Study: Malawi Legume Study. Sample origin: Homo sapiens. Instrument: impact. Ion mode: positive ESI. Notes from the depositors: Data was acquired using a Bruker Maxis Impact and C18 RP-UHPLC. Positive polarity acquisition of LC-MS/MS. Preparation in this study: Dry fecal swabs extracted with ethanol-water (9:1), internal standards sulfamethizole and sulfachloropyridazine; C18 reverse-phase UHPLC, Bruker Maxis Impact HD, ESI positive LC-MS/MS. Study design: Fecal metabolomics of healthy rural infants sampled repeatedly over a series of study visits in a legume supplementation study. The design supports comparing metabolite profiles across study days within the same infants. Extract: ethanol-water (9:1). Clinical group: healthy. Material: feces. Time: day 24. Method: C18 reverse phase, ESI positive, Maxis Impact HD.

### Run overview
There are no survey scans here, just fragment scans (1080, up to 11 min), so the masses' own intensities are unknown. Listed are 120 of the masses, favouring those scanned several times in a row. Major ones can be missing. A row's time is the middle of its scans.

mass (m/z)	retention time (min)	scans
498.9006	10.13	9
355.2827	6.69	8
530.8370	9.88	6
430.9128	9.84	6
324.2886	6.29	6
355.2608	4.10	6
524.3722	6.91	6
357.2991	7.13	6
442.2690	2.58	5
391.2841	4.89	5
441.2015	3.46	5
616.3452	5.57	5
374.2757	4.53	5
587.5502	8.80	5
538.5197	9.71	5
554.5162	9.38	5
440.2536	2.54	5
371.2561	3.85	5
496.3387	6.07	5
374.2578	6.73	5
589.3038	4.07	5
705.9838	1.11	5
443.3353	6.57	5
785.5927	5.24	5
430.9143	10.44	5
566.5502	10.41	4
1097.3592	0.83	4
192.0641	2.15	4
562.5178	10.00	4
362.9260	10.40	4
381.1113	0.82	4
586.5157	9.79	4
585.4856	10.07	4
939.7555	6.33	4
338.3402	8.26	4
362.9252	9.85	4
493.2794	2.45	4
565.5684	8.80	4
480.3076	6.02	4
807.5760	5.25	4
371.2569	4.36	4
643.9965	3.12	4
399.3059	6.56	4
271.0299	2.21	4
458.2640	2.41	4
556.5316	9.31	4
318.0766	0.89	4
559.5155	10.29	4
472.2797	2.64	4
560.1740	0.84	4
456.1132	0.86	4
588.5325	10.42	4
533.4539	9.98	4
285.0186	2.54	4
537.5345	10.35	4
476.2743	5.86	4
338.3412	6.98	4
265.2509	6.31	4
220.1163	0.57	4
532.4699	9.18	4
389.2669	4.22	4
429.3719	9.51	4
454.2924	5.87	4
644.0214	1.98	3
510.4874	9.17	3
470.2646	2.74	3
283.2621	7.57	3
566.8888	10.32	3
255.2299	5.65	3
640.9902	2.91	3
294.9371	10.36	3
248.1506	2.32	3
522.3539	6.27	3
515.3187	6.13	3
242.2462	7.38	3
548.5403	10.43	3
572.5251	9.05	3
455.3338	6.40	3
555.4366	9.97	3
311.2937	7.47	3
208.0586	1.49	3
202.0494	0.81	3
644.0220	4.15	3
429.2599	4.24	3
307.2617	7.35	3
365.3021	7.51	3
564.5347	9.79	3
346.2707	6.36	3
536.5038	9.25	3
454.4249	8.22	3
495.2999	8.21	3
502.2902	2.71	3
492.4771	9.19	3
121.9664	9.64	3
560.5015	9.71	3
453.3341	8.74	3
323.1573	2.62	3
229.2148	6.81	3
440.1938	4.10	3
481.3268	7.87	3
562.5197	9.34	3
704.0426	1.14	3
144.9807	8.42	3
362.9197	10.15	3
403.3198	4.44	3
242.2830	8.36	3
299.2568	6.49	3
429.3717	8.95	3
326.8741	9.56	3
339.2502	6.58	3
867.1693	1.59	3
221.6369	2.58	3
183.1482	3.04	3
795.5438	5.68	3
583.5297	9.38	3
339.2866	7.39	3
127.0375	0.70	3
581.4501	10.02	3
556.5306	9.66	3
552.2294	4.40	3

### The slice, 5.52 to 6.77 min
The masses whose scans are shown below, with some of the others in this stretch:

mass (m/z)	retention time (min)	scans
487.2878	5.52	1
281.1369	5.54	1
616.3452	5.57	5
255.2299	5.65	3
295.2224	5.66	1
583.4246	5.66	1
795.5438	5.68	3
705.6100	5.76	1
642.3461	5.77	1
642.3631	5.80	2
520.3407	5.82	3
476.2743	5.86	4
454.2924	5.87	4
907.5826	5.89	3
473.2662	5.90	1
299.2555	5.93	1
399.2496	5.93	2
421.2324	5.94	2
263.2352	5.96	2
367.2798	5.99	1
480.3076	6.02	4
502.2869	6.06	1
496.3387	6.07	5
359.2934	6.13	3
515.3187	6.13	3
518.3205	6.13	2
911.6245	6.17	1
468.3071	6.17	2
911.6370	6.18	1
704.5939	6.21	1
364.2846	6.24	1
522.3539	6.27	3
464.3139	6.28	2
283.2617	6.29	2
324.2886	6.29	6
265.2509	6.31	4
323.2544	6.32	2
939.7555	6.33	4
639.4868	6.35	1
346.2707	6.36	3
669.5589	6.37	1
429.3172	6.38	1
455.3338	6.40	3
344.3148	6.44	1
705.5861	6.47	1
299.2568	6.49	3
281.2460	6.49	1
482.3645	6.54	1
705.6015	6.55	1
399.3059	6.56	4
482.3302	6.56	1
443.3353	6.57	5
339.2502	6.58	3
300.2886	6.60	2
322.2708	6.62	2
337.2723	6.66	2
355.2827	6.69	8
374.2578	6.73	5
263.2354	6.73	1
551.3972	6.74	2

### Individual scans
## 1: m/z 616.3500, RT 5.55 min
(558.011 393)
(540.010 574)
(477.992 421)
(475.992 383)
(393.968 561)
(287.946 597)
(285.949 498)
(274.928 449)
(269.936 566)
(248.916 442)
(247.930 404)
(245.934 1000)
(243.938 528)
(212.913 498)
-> Tentative composition C27H55NO12P+. A better scan would help confirm this. Much of the strong signal is not assigned to this ion.

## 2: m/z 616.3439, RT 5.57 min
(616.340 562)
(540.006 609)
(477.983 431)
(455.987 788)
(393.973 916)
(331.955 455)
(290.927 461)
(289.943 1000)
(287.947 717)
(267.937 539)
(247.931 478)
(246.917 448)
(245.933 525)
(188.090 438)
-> Tentative composition C27H55NO12P+. A better scan would help confirm this. Much of the strong signal is not assigned to this ion.

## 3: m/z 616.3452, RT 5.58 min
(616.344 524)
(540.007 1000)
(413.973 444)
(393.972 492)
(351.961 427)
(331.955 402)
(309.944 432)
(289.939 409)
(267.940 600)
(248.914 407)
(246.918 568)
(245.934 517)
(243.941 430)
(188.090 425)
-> Tentative composition C27H55NO12P+. A better scan would help confirm this. Much of the strong signal is not assigned to this ion.

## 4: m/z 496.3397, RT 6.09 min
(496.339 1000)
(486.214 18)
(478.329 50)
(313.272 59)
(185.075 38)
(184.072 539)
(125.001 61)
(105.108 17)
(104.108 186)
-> [M+H]+ of C24H50NO7P. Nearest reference: LPC 16:0; the fit is partial. The spectrum gives chain length, not branching or attachment site. (lysophosphatidylcholine).
Peak assignments: 104.108: C5H14NO+; 125.001: C2H6O4P+; 184.072: C5H15NO4P+; 313.272: C19H37O3+; 478.329: C24H49NO6P+; 496.339: precursor

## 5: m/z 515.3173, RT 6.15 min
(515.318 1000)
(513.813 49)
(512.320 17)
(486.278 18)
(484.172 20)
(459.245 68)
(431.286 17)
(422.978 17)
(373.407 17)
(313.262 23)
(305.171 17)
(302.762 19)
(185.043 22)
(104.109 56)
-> Tentative composition C25H48NaO9+. This ion alone may not settle the call.

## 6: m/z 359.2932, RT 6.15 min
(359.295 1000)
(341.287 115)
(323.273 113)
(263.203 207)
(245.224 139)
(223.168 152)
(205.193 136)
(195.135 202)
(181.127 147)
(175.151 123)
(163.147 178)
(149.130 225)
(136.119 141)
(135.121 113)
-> Tentative composition C24H39O2+.

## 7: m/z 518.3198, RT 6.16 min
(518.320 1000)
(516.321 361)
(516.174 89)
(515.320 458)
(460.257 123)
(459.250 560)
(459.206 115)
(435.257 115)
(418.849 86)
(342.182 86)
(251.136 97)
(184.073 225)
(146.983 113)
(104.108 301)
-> Comes out with scan 4, and together they fit one molecule, C24H50NO7P, as [M+H]+ there and [M+Na]+ here. Tentatively the lipid LPC 16:0 (C24H50NO7P, [M+Na]+).

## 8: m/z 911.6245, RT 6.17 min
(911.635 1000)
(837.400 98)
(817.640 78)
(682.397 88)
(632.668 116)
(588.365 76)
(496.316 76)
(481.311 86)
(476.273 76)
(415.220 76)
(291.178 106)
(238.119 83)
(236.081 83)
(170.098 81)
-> Tentative composition C45H92NaO16+. This ion alone may not settle the call.

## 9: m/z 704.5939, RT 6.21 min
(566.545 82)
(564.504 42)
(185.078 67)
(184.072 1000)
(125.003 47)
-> Ranked ion formulas (unconfirmed): C40H83NO6P+ 0.46.

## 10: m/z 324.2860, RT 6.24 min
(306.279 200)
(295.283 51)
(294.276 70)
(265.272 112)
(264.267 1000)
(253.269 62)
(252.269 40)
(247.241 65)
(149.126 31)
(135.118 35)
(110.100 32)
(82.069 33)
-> Tentatively the lipid Cer 20:1;O2 (C20H39NO3, [M+H-H2O]+).
Peak assignments: 247.241: C18H31+; 264.267: C18H34N+; 294.276: C19H36NO+; 306.279: C20H36NO+

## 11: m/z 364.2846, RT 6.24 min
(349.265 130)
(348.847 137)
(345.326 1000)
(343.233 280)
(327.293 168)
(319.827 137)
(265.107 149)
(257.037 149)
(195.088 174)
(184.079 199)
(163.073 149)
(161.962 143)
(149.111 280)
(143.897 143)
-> Composition C20H39NNaO3+; not identified further. This ion alone may not settle the call.

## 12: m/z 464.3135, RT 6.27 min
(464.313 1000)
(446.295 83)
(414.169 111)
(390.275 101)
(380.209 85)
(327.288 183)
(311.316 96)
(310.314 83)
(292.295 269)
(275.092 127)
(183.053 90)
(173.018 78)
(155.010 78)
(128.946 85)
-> Composition C23H47NO6P+; not identified further. A better scan would help confirm this.

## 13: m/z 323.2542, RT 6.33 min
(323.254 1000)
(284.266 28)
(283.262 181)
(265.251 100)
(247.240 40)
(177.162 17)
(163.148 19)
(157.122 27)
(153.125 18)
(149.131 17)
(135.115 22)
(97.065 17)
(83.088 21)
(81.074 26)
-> Tentative composition C18H36NaO3+.
Peak assignments: 97.065: C6H9O+; 157.122: C9H17O2+; 163.148: C12H19+; 283.262: C18H35O2+; 323.254: precursor

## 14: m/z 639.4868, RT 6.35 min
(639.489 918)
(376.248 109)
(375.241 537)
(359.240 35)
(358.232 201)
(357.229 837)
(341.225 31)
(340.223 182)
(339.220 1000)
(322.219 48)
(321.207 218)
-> Tentative composition C36H67N2O7+. The call may need more than this one scan.
Possible structures for C36H66N2O7 [M+H]+ (probability): CC(C)CCCCCCCC=CCCC(=O)OC(CCCCCCCCCCC(C)C)CC(=O)NCC(=O)NC(CO)C(=O)O, p=16%; CCCCCC=CCCCCCCCC(=O)OC(CCCCCCCC)CCCCCCC(=O)NCC(=O)NC(CO)C(=O)O, p=6%; something else, p=78%
Peak assignments: 321.207: C19H29O4+; 357.229: C19H33O6+; 375.241: C19H35O7+; 639.489: precursor

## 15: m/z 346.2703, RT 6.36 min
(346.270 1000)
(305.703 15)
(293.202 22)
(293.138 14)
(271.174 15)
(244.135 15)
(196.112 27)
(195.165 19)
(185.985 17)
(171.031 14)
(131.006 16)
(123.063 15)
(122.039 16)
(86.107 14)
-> Tentative composition C22H36NO2+. A better scan would help confirm this.

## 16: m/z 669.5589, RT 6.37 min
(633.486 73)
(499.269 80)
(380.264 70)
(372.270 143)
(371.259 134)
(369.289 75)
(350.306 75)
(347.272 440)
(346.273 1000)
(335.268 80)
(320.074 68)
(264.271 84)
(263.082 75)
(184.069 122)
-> Tentative composition C40H74N2NaO4+. A better scan would help confirm this.
Peak assignments: 264.271: C18H34N+; 350.306: C22H40NO2+; 369.289: C22H38N2NaO+

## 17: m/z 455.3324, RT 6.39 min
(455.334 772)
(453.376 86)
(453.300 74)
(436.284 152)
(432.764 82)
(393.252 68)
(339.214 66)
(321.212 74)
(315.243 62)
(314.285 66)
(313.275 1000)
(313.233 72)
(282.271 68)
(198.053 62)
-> Tentative composition C24H48NaO6+. A better scan would help confirm this.
Peak assignments: 313.233: C16H34NaO4+; 313.275: C19H37O3+; 339.214: C17H32NaO5+; 455.334: precursor

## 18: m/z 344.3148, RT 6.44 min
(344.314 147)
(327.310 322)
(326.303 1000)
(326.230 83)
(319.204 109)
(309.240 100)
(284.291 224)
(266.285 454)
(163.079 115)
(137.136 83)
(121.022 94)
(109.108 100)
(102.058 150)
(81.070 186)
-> Tentatively the lipid Cer 20:0;O2 (C20H41NO3, [M+H]+).
Peak assignments: 81.070: C6H9+; 266.285: C18H36N+; 284.291: C18H38NO+; 326.303: C20H40NO2+; 344.314: precursor

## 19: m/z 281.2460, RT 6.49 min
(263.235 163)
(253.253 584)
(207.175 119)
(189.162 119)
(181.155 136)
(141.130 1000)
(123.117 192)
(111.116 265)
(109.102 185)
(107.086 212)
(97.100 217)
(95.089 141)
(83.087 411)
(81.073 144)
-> Tentative composition C18H33O2+.
Peak assignments: 83.087: C6H11+; 97.100: C7H13+; 107.086: C8H11+; 109.102: C8H13+; 111.116: C8H15+; 123.117: C9H15+; 207.175: C14H23O+; 253.253: C17H33O+; 263.235: C18H31O+

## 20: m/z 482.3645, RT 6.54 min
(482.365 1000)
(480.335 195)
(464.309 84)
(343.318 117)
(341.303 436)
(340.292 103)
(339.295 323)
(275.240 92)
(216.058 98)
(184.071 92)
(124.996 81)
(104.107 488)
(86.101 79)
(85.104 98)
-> Tentative composition C24H53NO6P+. A better scan would help confirm this.

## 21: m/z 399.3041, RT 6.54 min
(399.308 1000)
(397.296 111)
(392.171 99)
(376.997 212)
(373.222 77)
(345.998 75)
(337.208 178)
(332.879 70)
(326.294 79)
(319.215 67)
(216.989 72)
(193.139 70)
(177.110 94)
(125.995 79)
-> Tentative composition C21H44NaO5+. This ion alone may not settle the call.

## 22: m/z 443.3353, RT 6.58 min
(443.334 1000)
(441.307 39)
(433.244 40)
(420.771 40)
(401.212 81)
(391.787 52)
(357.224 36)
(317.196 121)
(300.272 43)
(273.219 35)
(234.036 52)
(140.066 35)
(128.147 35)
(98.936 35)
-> Tentative composition C23H48NaO6+. This ion alone may not settle the call.

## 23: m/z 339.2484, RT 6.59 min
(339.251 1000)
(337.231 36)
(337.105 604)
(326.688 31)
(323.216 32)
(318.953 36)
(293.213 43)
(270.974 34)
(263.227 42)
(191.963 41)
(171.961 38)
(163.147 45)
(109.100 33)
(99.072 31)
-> Tentative composition C20H35O4+. A better scan would help confirm this.

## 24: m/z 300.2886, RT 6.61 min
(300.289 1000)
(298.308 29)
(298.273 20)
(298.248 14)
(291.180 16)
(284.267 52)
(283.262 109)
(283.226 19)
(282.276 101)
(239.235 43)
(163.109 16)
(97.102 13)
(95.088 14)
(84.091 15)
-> C18H38NO2+; most likely C18H37NO2 as [M+H]+. No structure assigned.
Possible structures for C18H37NO2 [M+H]+ (probability): Palmitoylethanolamide, CCCCCCCCCCCCCCCC(=O)NCCO, p=26%; something else, p=74%
Peak assignments: 97.102: C7H13+; 239.235: C16H31O+; 282.276: C18H36NO+; 283.262: C18H35O2+; 300.289: precursor

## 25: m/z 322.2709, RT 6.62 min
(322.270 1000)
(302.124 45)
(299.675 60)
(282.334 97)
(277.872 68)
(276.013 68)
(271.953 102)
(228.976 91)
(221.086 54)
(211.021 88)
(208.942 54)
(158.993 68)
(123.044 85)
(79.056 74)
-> Appears at about the same time as scan 24, and the two masses fit one molecule, C18H37NO2, as [M+H]+ there and [M+Na]+ here. Going by this scan only: Tentative composition C20H36NO2+. A better scan would help confirm this.

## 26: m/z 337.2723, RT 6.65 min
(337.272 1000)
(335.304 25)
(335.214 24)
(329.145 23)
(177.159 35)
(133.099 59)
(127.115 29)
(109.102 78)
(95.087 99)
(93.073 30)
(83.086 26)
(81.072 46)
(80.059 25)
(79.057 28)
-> Composition C21H37O3+; not identified further.

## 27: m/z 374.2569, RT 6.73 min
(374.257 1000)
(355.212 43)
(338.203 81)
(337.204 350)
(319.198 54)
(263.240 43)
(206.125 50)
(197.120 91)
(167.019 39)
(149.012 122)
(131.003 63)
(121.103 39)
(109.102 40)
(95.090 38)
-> Fragments with one fitting formula: 109.102 C8H13+.

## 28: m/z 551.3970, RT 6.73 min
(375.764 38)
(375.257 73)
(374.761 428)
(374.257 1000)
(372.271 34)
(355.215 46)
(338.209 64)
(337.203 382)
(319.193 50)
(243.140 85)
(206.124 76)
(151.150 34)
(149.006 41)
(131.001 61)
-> Tentative composition C31H56N2O4P+. This ion alone may not settle the call.
Peak assignments: 355.215: C18H32N2O3P+

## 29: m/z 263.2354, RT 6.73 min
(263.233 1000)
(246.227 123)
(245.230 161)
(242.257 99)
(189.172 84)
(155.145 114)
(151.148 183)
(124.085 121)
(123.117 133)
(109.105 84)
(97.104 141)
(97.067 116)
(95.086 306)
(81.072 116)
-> Composition C18H31O+; not identified further. May be an in-source fragment.

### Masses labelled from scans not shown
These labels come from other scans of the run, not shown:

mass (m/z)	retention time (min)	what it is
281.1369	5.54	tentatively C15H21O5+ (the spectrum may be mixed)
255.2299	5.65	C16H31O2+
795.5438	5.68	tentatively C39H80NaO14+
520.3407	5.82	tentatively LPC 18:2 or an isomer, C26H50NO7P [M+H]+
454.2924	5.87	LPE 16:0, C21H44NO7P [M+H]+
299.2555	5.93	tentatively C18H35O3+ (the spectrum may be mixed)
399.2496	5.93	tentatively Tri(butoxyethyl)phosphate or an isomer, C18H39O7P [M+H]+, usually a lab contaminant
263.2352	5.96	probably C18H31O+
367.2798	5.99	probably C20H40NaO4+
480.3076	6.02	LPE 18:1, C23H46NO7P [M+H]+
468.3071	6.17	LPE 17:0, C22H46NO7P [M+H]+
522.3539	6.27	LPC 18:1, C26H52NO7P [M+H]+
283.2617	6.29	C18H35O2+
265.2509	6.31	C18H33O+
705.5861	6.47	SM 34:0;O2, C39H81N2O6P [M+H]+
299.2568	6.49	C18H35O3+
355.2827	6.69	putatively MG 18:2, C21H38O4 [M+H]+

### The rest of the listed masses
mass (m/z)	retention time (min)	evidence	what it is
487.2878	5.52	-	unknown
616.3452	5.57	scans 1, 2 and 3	tentatively C27H55NO12P+ (the spectrum may be mixed)
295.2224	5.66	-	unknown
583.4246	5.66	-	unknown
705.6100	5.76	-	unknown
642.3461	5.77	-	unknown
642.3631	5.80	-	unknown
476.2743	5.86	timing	probably [M+Na]+ of the molecule that gives 454.2924 (LPE 16:0)
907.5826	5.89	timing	probably [2M+H]+ of the molecule that gives 454.2924 (LPE 16:0)
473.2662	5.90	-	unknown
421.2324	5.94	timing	probably [M+Na]+ of the molecule that gives 399.2496 (tentatively Tri(butoxyethyl)phosphate or an isomer), usually a lab contaminant
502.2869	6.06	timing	probably [M+Na]+ of the molecule that gives 480.3076 (LPE 18:1)
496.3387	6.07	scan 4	tentatively LPC 16:0 or an isomer, C24H50NO7P [M+H]+
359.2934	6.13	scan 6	tentatively C24H39O2+
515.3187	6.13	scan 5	tentatively C25H48NaO9+
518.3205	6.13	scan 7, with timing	probably [M+Na]+ of the molecule that gives 496.3387 (tentatively LPC 16:0 or an isomer)
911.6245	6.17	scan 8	tentatively C45H92NaO16+
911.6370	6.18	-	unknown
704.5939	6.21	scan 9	unknown
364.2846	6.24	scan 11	probably C20H39NNaO3+
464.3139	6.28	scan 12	probably C23H47NO6P+
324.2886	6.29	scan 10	tentatively Cer 20:1;O2, C20H39NO3 [M+H-H2O]+
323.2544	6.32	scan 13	tentatively C18H36NaO3+
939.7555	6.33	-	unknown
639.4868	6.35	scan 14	tentatively C36H67N2O7+
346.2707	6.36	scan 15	tentatively C22H36NO2+
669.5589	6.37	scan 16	tentatively C40H74N2NaO4+
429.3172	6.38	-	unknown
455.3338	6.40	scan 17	tentatively C24H48NaO6+
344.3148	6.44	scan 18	tentatively Cer 20:0;O2, C20H41NO3 [M+H]+
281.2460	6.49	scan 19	tentatively C18H33O2+
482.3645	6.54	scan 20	tentatively C24H53NO6P+
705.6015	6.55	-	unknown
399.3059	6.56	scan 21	tentatively C21H44NaO5+
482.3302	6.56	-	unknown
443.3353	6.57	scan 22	tentatively C23H48NaO6+
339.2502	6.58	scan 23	tentatively C20H35O4+
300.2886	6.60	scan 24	probably C18H37NO2 [M+H]+
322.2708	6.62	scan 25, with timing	tentatively C20H36NO2+, though it may just be [M+Na]+ of the molecule that gives 300.2886 (C18H37NO2)
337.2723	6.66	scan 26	probably C21H37O3+
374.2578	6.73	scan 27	unknown
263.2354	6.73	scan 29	probably C18H31O+
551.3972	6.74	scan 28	tentatively C31H56N2O4P+

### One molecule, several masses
- At 5.87 min, 3 masses probably come from one molecule, LPE 16:0 (C21H44NO7P): 454.2924 [M+H]+, 476.2743 [M+Na]+ and 907.5826 [2M+H]+.
- At 5.93 min, 2 masses probably come from one molecule, tentatively Tri(butoxyethyl)phosphate or an isomer (C18H39O7P), usually a lab contaminant: 399.2496 [M+H]+ and 421.2324 [M+Na]+.
- At 6.02 min, 2 masses probably come from one molecule, LPE 18:1 (C23H46NO7P): 480.3076 [M+H]+ and 502.2869 [M+Na]+.
- At 6.07 min, 2 masses probably come from one molecule, tentatively LPC 16:0 or an isomer (C24H50NO7P): 496.3387 [M+H]+ and 518.3205 [M+Na]+.